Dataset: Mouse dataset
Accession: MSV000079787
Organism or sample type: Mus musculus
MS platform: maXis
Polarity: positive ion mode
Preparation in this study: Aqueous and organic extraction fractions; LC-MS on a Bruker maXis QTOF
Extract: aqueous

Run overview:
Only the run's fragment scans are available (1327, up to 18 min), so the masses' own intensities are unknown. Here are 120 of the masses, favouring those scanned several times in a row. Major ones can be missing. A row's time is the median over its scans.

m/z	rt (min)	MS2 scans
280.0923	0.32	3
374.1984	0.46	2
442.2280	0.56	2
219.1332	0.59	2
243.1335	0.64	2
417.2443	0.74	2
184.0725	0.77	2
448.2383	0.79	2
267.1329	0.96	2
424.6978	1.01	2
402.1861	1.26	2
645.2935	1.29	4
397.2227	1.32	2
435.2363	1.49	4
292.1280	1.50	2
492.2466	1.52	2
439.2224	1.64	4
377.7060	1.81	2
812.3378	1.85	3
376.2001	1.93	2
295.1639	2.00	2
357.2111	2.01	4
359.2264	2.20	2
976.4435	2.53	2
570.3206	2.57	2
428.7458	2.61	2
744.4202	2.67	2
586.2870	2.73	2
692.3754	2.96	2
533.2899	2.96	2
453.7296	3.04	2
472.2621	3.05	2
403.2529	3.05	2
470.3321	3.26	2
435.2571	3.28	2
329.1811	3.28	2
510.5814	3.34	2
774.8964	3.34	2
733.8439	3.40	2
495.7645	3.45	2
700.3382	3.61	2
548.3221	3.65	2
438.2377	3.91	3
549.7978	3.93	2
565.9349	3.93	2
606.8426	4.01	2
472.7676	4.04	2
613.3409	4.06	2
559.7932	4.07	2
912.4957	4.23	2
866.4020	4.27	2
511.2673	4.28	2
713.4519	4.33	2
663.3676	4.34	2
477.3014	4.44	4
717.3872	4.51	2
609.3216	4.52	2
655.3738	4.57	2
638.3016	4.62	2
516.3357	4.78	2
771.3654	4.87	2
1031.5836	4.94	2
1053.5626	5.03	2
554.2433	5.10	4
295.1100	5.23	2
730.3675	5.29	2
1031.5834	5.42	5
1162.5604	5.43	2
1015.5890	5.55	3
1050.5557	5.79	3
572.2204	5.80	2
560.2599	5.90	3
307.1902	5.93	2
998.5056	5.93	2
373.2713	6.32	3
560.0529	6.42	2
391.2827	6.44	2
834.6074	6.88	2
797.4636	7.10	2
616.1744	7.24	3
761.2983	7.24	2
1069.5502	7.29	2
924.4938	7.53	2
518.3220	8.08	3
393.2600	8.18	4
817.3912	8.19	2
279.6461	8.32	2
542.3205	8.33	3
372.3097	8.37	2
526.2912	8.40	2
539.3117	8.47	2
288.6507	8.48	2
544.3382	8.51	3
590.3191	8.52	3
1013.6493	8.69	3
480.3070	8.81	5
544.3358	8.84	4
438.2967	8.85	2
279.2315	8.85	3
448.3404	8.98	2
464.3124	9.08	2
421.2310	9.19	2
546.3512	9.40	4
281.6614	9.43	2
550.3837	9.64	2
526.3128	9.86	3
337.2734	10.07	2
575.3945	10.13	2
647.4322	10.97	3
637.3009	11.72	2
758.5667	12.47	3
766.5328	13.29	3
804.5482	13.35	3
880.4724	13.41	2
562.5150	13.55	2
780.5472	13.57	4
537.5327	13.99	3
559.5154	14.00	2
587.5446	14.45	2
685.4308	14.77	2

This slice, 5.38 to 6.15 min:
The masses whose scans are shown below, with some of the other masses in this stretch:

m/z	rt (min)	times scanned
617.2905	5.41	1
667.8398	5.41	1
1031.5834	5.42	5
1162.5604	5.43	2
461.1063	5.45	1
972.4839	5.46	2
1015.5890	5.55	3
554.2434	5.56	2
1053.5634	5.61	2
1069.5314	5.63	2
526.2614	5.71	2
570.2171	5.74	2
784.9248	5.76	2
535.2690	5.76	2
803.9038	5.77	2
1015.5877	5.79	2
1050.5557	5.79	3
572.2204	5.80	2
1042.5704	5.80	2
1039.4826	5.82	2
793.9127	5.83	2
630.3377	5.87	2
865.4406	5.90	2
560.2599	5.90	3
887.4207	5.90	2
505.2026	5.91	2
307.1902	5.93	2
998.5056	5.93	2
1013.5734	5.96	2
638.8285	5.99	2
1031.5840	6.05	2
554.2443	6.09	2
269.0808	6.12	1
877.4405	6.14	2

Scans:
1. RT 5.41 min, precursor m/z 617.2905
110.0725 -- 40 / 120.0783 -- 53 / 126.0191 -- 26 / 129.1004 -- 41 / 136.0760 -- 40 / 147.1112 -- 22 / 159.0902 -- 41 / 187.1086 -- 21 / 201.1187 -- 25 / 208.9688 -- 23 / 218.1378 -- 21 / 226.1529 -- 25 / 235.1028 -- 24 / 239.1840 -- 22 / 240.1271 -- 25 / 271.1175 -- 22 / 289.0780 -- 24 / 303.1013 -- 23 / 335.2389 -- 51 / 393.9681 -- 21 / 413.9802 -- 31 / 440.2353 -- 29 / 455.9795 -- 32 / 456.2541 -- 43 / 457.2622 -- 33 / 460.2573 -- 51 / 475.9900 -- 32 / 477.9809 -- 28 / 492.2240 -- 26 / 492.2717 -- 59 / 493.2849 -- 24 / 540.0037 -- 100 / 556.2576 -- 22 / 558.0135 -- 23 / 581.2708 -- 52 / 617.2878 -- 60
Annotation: Precursor loses 2 H2O to 581.2708. Small ions: 147.1112 C6H15N2O2+, 126.0191 C5H4NO3+. Formula: undetermined. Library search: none.

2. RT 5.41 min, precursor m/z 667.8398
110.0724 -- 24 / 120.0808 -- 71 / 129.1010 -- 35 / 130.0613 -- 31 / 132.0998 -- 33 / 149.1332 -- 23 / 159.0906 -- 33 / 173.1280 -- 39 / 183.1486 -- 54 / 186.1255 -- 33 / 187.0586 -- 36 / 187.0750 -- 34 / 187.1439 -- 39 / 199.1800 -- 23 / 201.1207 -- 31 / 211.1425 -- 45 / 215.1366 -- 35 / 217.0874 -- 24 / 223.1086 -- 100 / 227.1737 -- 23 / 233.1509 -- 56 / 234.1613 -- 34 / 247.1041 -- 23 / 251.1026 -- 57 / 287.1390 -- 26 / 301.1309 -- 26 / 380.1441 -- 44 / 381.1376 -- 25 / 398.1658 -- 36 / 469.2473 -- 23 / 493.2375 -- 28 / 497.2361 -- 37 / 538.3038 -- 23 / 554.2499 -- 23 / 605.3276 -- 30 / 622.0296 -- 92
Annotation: Small ions: 149.1332 C11H17+. Formula: undetermined. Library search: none.

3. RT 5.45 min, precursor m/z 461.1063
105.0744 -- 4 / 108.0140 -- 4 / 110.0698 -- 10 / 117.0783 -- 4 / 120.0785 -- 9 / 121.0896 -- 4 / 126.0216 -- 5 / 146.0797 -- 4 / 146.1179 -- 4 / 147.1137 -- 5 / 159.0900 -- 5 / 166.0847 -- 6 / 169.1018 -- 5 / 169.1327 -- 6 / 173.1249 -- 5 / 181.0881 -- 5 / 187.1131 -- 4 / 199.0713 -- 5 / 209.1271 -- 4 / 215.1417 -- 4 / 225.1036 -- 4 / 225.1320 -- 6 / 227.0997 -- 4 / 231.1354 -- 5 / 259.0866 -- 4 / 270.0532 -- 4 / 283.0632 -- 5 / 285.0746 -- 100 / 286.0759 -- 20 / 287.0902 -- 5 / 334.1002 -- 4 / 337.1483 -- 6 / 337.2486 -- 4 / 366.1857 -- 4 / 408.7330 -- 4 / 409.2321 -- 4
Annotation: Ion C22H21O11+, likely [M+H]+ of C22H20O11; structure open. Class: Flavonoids.
Chance of each structure for C22H20O11 [M+H]+: Cc1ccc(-c2cc(=O)c3c(O)cc(OC4OC(C(=O)O)C(O)C(O)C4O)cc3o2)cc1O (0.04) | Oroxyloside, COc1c(OC2OC(C(=O)O)C(O)C(O)C2O)cc2oc(-c3ccccc3)cc(=O)c2c1O (0.04) | Wogonoside, COc1c(OC2OC(C(=O)O)C(O)C(O)C2O)cc(O)c2c(=O)cc(-c3ccccc3)oc12 (0.03) | something else (0.89)
Fragment ions: 169.1018: C13H13+ | 285.0746: C16H13O5+ | 287.0902: C16H15O5+

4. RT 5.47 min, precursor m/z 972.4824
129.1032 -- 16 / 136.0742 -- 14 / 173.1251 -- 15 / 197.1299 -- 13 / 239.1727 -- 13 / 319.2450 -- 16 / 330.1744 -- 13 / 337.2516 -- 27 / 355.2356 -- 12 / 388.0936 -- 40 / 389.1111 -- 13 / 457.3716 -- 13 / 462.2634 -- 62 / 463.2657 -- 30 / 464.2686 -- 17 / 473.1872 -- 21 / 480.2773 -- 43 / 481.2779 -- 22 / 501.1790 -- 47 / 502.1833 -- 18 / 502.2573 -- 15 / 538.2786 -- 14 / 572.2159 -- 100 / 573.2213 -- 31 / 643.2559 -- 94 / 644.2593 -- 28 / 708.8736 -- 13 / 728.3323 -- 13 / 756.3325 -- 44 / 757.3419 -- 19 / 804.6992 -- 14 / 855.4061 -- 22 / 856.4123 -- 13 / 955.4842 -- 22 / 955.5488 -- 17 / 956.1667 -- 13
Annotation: Formula: undetermined. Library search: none.

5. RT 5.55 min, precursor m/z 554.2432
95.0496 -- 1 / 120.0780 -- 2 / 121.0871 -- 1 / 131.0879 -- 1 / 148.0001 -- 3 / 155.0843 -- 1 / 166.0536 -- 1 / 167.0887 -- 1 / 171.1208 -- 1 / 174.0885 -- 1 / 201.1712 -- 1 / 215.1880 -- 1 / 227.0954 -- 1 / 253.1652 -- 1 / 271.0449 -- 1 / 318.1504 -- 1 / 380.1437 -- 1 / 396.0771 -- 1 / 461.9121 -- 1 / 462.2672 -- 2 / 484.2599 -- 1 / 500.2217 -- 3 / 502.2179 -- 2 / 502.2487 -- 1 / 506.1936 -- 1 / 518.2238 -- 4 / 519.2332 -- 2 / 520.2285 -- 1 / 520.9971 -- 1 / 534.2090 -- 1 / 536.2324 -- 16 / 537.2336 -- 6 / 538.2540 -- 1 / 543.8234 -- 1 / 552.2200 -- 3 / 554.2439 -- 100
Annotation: Precursor loses H2O to 536.2324, 2 H2O to 518.2238. Formula: undetermined. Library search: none.

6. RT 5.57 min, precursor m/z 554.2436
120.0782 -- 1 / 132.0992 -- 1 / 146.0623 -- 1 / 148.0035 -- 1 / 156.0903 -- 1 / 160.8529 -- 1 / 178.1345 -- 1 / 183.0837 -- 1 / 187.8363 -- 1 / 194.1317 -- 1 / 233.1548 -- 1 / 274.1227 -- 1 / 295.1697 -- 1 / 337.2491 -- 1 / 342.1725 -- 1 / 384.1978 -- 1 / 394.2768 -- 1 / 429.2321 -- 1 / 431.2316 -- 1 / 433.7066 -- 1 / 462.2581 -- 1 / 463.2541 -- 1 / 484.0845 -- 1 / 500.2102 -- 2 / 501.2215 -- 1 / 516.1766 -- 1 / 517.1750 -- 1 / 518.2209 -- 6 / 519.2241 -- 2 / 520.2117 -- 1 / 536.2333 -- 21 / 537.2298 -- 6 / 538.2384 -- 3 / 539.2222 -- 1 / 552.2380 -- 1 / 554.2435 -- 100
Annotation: Precursor loses H2O to 536.2333, 2 H2O to 518.2209. Formula: undetermined. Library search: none.

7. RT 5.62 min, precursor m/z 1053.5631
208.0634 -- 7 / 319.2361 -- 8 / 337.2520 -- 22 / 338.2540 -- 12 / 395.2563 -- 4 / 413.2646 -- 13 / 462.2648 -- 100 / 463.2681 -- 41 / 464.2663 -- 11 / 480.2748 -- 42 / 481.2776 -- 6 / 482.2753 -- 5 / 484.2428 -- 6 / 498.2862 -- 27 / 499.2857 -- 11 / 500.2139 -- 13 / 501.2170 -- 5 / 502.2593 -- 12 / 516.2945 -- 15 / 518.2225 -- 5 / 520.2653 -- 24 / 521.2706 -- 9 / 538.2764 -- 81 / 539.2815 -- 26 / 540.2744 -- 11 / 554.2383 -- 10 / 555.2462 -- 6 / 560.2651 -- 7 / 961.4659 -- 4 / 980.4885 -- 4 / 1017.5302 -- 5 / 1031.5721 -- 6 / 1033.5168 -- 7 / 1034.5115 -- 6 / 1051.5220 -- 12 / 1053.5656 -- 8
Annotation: Composition C52H90N2NaO14S2+; not identified further. Class: Steroids and steroid derivatives.
Fragment ions: 208.0634: C7H14NO4S+ | 338.2540: C16H36NO6+ | 980.4885: C48H79NNaO14S2+ (C4H11N lost) | 1053.5656: C52H90N2NaO14S2+ precursor

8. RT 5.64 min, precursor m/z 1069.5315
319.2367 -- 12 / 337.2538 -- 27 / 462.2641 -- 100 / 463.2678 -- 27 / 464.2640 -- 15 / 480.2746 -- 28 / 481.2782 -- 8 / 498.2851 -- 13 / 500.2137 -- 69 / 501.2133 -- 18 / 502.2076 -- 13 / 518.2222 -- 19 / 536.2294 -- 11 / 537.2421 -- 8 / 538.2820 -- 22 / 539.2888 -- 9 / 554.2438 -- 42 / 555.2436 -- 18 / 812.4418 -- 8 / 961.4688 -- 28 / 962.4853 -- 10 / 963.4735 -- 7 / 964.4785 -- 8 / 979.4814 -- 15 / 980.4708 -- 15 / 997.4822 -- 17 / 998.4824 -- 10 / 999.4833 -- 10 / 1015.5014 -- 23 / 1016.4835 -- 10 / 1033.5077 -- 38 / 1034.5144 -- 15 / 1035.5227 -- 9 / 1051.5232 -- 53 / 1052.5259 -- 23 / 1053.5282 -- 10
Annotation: Precursor loses H2O to 1051.5232, 2 H2O to 1033.5077, 3 H2O to 1015.5014. Formula: undetermined. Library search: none.

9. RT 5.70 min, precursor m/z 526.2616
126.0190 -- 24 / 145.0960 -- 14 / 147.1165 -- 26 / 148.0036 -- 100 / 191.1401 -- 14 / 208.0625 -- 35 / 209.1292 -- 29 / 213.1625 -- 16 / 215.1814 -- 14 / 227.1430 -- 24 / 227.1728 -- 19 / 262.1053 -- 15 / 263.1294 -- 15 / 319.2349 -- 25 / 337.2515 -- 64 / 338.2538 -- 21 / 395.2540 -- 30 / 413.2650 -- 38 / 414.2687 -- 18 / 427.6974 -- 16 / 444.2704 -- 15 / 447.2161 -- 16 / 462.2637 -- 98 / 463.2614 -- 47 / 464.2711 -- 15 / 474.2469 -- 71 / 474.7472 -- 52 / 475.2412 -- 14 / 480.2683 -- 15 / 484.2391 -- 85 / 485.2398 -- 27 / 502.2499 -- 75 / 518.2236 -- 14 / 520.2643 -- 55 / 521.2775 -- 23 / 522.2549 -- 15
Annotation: Small ions: 147.1165 C11H15+, 145.0960 C6H13N2O2+, 126.0190 C5H4NO3+. Formula: undetermined. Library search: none.

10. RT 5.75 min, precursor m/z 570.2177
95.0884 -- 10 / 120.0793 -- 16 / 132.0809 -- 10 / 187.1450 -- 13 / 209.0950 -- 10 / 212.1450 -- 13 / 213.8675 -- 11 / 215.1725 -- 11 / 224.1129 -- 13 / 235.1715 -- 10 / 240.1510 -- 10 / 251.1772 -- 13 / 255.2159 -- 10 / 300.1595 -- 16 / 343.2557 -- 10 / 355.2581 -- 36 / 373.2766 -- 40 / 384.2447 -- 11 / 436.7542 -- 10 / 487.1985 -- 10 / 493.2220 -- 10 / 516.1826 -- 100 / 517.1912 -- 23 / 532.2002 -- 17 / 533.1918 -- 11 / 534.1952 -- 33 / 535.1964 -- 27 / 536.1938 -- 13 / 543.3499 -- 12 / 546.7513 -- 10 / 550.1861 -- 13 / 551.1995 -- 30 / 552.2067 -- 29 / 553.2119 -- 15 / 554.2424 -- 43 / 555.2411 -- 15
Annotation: Precursor loses H2O to 552.2067, 2 H2O to 534.1952. Small ions: 132.0809 C9H10N+. Formula: undetermined. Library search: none.

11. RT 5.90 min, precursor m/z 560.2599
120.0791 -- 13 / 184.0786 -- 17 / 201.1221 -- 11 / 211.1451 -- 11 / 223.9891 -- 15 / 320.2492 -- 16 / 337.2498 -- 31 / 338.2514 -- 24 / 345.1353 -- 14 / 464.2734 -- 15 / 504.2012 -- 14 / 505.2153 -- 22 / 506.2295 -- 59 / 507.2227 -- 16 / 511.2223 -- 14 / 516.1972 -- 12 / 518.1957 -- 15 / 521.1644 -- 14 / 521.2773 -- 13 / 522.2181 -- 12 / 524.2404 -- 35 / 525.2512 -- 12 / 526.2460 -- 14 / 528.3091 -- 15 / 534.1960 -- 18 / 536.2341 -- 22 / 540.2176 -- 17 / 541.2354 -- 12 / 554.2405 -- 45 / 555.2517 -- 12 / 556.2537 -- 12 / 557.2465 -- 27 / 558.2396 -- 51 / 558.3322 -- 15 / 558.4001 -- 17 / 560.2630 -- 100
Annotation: Precursor loses 2 H2O to 524.2404, 3 H2O to 506.2295, C4H8 to 504.2012. Formula: undetermined. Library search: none.

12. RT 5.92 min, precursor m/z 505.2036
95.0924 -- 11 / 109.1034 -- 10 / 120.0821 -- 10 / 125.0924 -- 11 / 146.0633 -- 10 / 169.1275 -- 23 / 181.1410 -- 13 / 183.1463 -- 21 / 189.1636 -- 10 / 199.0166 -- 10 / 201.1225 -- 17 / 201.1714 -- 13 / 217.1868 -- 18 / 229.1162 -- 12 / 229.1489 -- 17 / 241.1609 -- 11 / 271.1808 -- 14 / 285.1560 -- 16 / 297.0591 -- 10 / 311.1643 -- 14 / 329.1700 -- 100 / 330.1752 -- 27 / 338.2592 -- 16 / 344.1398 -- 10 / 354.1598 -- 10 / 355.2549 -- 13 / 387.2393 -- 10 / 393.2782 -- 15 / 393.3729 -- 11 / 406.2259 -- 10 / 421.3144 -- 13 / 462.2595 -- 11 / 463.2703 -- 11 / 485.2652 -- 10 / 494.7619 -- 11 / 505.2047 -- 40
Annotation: Tentative composition C24H34NaO10+. A better scan would help confirm this. Much of the strong signal is not assigned to this ion.

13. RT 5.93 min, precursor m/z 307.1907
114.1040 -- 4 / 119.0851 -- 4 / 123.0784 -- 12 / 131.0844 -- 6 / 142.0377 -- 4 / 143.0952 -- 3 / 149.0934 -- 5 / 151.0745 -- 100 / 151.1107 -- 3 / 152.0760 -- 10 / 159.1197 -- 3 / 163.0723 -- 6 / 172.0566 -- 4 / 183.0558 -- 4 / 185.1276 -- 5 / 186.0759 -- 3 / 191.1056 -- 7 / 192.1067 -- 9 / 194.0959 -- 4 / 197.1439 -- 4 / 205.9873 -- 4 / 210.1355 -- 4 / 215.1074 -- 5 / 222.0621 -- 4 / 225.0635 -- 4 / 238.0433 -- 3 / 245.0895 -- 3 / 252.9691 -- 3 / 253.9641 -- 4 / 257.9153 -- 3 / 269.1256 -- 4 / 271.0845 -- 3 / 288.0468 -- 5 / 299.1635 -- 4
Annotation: Tentative composition C18H27O4+.
Chance of each structure for C18H26O4 [M+H]+: 5'-Carboxy-gamma-chromanol, Cc1c(O)cc2c(c1C)OC(C)(CCCC(C)C(=O)O)CC2 (0.23) | something else (0.77)
Fragment ions: 131.0844: C10H11+ | 151.0745: C9H11O2+ | 191.1056: C12H15O2+

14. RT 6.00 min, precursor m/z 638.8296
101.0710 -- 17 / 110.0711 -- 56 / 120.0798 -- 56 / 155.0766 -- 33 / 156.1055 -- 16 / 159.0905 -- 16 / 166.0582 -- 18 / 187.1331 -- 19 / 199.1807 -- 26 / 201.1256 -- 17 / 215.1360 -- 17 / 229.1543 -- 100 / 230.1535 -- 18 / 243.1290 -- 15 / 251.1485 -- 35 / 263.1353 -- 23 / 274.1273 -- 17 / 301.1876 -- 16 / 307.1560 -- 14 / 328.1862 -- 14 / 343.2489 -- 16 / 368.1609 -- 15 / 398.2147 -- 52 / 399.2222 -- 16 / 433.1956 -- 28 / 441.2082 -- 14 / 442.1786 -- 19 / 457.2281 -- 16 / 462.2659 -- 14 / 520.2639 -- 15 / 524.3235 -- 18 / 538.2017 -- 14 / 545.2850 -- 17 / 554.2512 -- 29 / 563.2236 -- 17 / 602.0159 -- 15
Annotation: Small ions: 101.0710 C4H9N2O+. Formula: undetermined. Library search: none.

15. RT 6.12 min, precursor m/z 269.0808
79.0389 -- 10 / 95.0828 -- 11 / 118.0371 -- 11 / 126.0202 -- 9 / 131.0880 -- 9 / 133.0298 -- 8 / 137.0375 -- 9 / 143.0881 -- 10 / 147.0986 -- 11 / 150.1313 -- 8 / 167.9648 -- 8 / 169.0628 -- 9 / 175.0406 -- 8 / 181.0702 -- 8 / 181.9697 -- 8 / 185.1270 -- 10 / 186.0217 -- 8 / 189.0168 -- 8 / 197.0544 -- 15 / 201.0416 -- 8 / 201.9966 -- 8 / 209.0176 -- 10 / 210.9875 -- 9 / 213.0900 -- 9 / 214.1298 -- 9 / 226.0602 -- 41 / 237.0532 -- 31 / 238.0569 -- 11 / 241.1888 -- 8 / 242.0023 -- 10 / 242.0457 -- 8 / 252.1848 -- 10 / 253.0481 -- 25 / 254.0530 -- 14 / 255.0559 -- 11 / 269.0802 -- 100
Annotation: Tentatively Formononetin, COc1ccc(-c2coc3cc(O)ccc3c2=O)cc1 or a related isomer (C16H12O4, [M+H]+).

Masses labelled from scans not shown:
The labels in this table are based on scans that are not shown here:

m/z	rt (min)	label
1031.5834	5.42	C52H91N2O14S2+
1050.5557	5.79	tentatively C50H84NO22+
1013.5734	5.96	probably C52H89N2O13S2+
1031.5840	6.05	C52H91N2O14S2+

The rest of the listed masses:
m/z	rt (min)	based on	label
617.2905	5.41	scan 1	not assigned
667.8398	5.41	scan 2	not assigned
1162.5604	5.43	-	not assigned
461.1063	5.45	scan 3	probably C22H20O11 [M+H]+
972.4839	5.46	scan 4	not assigned
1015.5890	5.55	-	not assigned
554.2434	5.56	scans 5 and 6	not assigned
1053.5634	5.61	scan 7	C52H90N2NaO14S2+
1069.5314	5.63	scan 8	not assigned
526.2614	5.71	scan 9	not assigned
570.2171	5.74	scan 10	not assigned
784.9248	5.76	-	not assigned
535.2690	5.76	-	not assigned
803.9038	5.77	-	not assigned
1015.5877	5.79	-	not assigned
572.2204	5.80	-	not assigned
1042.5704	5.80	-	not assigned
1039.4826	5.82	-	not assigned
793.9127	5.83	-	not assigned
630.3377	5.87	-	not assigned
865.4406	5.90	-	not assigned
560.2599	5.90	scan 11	not assigned
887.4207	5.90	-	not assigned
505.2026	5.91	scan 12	tentatively C24H34NaO10+ (the spectrum may be mixed)
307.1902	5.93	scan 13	tentatively C18H27O4+
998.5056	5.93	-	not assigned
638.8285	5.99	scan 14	not assigned
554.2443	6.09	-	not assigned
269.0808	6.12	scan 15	tentatively Formononetin or an isomer, C16H12O4 [M+H]+
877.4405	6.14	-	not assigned